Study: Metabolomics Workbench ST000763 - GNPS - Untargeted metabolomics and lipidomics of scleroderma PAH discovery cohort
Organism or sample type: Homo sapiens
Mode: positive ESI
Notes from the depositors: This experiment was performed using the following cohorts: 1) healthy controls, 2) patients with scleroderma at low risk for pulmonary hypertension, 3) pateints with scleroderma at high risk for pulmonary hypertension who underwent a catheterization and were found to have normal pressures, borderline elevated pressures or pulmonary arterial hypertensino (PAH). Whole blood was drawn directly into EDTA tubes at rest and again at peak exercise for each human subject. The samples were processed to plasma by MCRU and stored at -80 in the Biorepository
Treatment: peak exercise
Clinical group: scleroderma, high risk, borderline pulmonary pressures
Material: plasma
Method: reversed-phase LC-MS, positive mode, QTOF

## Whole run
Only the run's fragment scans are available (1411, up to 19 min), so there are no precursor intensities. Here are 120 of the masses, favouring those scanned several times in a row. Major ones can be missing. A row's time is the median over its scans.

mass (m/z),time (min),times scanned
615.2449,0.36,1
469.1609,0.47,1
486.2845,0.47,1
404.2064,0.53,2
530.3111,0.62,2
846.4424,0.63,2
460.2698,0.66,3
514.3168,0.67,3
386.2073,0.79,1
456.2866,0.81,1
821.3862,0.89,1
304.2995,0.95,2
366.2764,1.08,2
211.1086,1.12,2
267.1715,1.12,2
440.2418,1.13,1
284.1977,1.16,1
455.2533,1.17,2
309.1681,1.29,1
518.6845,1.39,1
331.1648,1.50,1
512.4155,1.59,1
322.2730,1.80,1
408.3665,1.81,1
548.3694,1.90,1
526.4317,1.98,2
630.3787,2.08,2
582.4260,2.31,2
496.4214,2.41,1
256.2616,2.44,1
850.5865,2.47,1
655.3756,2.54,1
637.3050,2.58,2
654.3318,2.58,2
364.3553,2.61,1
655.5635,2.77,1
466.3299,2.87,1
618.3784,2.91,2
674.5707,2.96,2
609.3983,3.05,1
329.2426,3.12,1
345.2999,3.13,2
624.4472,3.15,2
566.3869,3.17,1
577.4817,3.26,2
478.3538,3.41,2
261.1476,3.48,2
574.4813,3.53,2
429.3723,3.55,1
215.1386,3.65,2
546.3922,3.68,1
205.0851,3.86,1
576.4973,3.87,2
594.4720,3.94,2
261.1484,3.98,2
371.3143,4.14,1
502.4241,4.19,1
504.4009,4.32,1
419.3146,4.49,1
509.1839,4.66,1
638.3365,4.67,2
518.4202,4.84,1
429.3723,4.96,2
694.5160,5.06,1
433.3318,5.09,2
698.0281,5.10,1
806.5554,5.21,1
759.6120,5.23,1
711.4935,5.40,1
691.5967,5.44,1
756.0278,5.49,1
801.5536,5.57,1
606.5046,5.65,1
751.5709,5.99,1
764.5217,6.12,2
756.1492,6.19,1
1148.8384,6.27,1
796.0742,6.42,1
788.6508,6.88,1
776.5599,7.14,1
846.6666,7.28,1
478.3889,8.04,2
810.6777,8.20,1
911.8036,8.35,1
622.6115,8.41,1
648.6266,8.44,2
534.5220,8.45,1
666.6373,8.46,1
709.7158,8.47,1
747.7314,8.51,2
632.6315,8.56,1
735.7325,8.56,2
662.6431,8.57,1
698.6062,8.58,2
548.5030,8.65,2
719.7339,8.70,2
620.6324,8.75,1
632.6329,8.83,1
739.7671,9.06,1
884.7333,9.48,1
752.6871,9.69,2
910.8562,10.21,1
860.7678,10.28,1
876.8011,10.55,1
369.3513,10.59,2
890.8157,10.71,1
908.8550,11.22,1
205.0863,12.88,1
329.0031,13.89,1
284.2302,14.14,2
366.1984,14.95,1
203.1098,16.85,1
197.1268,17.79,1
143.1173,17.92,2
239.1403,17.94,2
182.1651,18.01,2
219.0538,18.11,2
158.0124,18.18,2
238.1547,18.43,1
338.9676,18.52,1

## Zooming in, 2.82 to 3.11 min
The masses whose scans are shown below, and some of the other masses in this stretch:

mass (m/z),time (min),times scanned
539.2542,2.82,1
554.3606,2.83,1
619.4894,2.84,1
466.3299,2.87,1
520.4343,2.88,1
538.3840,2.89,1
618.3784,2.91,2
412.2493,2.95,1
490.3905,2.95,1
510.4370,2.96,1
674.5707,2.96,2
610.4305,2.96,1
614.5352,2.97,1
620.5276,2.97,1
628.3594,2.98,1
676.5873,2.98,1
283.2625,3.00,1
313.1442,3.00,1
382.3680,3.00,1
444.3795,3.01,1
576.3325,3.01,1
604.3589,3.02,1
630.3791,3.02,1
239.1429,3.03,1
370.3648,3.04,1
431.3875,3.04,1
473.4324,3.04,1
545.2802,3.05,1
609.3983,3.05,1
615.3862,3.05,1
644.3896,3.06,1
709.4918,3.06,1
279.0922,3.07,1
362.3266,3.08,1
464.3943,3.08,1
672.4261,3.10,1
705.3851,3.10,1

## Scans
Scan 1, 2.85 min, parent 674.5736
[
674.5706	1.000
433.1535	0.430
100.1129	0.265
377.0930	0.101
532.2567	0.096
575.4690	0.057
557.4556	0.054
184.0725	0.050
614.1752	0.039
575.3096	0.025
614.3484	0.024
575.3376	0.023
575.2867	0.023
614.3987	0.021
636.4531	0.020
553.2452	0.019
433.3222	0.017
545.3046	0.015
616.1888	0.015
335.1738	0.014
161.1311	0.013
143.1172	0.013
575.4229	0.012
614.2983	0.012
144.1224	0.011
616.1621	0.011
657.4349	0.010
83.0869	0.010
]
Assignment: Best ion formula, uncertain: C42H76NO5+. A better scan would help confirm this.

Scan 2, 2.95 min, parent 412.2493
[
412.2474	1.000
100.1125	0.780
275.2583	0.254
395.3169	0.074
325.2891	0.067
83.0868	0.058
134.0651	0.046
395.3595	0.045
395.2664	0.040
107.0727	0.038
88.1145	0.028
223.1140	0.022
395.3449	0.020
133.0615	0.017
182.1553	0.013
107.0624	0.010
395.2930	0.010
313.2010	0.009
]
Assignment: Fragments with one fitting formula: 100.1125 C6H14N+, 83.0868 C6H11+.

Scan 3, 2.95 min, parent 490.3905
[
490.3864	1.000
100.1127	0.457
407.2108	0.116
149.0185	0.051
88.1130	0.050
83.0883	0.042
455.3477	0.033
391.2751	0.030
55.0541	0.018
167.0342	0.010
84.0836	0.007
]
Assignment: Best ion formula, uncertain: C30H52NO4+. A better scan would help confirm this. Confidence 0.86.
Assigned peaks: 490.3864 precursor; 100.1127 C6H14N+; 88.1130 C5H14N+; 55.0541 C4H7+

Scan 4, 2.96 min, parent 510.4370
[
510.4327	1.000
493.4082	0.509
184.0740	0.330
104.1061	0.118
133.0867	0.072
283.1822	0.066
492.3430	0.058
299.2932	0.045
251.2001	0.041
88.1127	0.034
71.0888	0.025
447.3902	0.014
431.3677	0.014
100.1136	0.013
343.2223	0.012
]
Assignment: Fragments with one fitting formula: 133.0867 C6H13O3+, 104.1061 C5H14NO+, 88.1127 C5H14N+.

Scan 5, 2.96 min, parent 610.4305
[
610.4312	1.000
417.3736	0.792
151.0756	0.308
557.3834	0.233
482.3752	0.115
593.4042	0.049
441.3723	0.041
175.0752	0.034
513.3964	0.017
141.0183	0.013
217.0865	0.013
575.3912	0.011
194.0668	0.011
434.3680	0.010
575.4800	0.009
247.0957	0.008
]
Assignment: C34H60NO8+; most likely C34H56O8 as [M+NH4]+. No structure assigned. Confidence 1.00. Likely class: Prenol lipids.
Assigned peaks: 610.4312 precursor; 593.4042 C34H57O8+ loss of NH3; 557.3834 C34H53O6+ loss of 2 H2O + NH3; 441.3723 C30H49O2+; 417.3736 C28H49O2+; 175.0752 C11H11O2+; 151.0756 C9H11O2+
Candidates for C34H56O8 [M+NH4]+, with the chance of each: Cc1c(OC2OC(C(=O)O)C(O)C(O)C2O)cc2c(c1C)OC(C)(CCCC(C)CCCC(C)CCCC(C)C)CC2 (in silico) (0.19); other (0.81)

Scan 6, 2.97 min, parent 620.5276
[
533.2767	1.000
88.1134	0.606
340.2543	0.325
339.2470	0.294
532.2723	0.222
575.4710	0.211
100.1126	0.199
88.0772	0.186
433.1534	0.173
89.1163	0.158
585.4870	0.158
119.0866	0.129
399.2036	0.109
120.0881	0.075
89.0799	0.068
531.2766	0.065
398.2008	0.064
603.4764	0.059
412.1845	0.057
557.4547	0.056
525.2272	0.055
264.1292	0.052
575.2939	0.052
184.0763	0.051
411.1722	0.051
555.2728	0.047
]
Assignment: Mass differences fit C2H7N to 575.4710. Fragments with one fitting formula: 119.0866 C9H11+, 100.1126 C6H14N+, 88.1134 C5H14N+.

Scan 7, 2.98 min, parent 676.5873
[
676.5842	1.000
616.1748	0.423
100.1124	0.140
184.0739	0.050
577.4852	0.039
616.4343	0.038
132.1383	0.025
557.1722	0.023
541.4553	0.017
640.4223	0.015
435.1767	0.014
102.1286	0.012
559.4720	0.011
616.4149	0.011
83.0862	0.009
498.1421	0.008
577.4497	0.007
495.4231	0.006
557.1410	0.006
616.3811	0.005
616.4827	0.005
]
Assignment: Fragments with one fitting formula: 132.1383 C7H18NO+, 100.1124 C6H14N+.

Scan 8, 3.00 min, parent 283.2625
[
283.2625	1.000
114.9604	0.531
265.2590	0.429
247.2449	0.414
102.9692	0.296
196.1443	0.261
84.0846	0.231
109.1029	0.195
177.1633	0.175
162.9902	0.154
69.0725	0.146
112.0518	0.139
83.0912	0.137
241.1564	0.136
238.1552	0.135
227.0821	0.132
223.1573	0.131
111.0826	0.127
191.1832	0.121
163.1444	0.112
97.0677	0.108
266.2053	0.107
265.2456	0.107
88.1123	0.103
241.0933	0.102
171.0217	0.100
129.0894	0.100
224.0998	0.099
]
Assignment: Composition C18H35O2+; not identified further. A better scan would help confirm this.

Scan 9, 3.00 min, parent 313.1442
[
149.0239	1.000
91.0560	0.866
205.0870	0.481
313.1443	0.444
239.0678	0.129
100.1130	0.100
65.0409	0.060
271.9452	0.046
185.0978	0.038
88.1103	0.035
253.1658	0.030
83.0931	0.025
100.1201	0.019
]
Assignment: [M+H]+ of C19H20O4; probably Benzyl butyl phthalate, CCCCOC(=O)c1ccccc1C(=O)OCc1ccccc1 or a near isomer. Confidence 0.76. Likely class: Benzene and substituted derivatives. A better scan would help confirm this.
Assigned peaks: 313.1443 precursor; 205.0870 C12H13O3+; 149.0239 C8H5O3+

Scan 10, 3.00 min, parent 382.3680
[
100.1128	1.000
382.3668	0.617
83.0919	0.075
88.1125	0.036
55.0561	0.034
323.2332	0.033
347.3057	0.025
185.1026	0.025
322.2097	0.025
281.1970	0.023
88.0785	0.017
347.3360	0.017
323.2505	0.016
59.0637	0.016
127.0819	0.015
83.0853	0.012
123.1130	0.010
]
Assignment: Best ion formula, uncertain: C24H48NO2+. A better scan would help confirm this. Confidence 0.73.
Assigned peaks: 382.3668 precursor; 100.1128 C6H14N+

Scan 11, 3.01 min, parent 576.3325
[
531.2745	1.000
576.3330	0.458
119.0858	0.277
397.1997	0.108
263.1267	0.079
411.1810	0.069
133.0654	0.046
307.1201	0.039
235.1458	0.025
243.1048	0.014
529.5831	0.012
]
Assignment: Mass differences fit C2H7N to 531.2745. Fragments with one fitting formula: 119.0858 C9H11+. Candidate ion formulas, none certain: C35H46NO6+ 0.25.

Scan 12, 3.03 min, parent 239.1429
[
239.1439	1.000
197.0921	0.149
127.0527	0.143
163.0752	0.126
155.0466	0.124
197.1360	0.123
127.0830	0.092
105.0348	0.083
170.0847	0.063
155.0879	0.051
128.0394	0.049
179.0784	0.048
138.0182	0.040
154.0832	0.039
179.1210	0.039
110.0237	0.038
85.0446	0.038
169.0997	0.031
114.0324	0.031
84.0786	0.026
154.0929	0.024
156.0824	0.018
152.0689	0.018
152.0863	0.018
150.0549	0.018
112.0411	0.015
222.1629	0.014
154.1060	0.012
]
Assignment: Mass differences fit C2H4O2 to 179.1210.

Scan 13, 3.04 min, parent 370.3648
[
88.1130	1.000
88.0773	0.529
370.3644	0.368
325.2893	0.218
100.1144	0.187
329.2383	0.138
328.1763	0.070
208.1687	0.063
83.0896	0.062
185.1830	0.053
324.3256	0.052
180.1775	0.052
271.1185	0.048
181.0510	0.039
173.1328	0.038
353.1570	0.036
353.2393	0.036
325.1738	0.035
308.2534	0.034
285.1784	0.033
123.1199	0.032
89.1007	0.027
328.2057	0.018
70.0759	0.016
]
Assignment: Best ion formula, uncertain: C23H48NO2+. A better scan would help confirm this.

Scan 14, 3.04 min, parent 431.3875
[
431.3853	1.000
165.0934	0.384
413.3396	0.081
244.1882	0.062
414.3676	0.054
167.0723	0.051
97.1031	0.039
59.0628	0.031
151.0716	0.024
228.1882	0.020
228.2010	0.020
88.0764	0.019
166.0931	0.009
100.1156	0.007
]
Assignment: Best ion formula, uncertain: C29H51O2+. May be an in-source fragment.

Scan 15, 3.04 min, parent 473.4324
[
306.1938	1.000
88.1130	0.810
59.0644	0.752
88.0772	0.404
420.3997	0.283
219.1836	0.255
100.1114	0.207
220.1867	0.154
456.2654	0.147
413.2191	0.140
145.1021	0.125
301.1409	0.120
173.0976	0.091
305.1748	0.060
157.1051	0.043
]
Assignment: Fragments with one fitting formula: 145.1021 C11H13+, 100.1114 C6H14N+, 88.1130 C5H14N+.

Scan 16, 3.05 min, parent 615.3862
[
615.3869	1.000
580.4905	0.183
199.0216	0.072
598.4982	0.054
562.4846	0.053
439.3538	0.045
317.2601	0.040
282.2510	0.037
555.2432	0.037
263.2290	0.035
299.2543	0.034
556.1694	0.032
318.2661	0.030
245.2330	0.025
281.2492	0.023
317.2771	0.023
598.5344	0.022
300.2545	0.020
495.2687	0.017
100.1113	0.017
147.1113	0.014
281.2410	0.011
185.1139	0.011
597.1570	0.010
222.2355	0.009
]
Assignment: Composition C34H56NaO8+; not identified further. Another ion of the same compound would help confirm this.

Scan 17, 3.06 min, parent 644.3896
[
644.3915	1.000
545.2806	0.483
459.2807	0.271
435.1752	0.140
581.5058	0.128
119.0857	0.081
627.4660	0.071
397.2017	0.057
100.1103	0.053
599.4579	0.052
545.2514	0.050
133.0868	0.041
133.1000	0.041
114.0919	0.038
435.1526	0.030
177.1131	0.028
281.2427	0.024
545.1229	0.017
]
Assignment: Best ion formula, uncertain: C31H60NNaO9P+. Another ion of the same compound would help confirm this.

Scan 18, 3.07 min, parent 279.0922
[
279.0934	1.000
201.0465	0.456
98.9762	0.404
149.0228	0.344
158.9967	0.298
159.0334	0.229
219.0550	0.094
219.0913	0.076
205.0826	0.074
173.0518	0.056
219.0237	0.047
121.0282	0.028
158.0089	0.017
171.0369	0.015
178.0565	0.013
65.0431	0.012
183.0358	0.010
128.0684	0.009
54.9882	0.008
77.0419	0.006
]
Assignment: [M+H]+ of C18H15OP: Triphenylphosphine oxide, O=P(c1ccccc1)(c1ccccc1)c1ccccc1, or an isomer much like it.

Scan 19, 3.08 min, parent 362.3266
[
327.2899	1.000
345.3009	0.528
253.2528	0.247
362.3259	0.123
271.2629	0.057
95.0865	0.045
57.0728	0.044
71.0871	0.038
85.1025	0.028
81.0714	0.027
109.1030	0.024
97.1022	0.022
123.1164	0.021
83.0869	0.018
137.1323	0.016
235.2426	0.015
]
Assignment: Probably MG 17:0, C20H40O4, as [M+NH4]+. Confidence 0.83.
Assigned peaks: 362.3259 precursor; 345.3009 C20H41O4+ loss of NH3; 327.2899 C20H39O3+ loss of H2O + NH3; 271.2629 C17H35O2+ loss of C3H9NO2; 253.2528 C17H33O+; 95.0865 C7H11+

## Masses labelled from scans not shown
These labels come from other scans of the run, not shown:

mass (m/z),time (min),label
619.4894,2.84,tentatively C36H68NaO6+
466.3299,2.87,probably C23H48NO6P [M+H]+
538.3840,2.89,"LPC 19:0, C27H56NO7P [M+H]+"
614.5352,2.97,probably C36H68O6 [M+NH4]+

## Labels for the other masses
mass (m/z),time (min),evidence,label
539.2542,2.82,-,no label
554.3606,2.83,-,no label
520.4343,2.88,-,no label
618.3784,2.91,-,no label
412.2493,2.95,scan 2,no label
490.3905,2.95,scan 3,tentatively C30H52NO4+
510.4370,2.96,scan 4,no label
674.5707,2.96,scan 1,tentatively C42H76NO5+
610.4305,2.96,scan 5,probably C34H56O8 [M+NH4]+
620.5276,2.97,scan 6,no label
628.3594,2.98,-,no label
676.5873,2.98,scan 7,no label
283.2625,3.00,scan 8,probably C18H35O2+
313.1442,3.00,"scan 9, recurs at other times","likely Benzyl butyl phthalate or an isomer, C19H20O4 [M+H]+, usually a lab contaminant (perhaps background, or a peak's tail)"
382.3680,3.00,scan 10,tentatively C24H48NO2+
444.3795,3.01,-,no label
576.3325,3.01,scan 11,no label
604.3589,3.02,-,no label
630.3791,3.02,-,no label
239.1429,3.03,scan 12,no label
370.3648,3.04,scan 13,tentatively C23H48NO2+
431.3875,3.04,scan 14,tentatively C29H51O2+
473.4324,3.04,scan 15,no label
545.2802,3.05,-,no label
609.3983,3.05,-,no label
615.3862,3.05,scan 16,probably C34H56NaO8+
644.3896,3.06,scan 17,tentatively C31H60NNaO9P+
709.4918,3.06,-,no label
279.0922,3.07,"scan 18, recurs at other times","likely Triphenylphosphine oxide or an isomer, C18H15OP [M+H]+, usually a lab contaminant (perhaps background, or a peak's tail)"
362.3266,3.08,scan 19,"likely MG 17:0, C20H40O4 [M+NH4]+"
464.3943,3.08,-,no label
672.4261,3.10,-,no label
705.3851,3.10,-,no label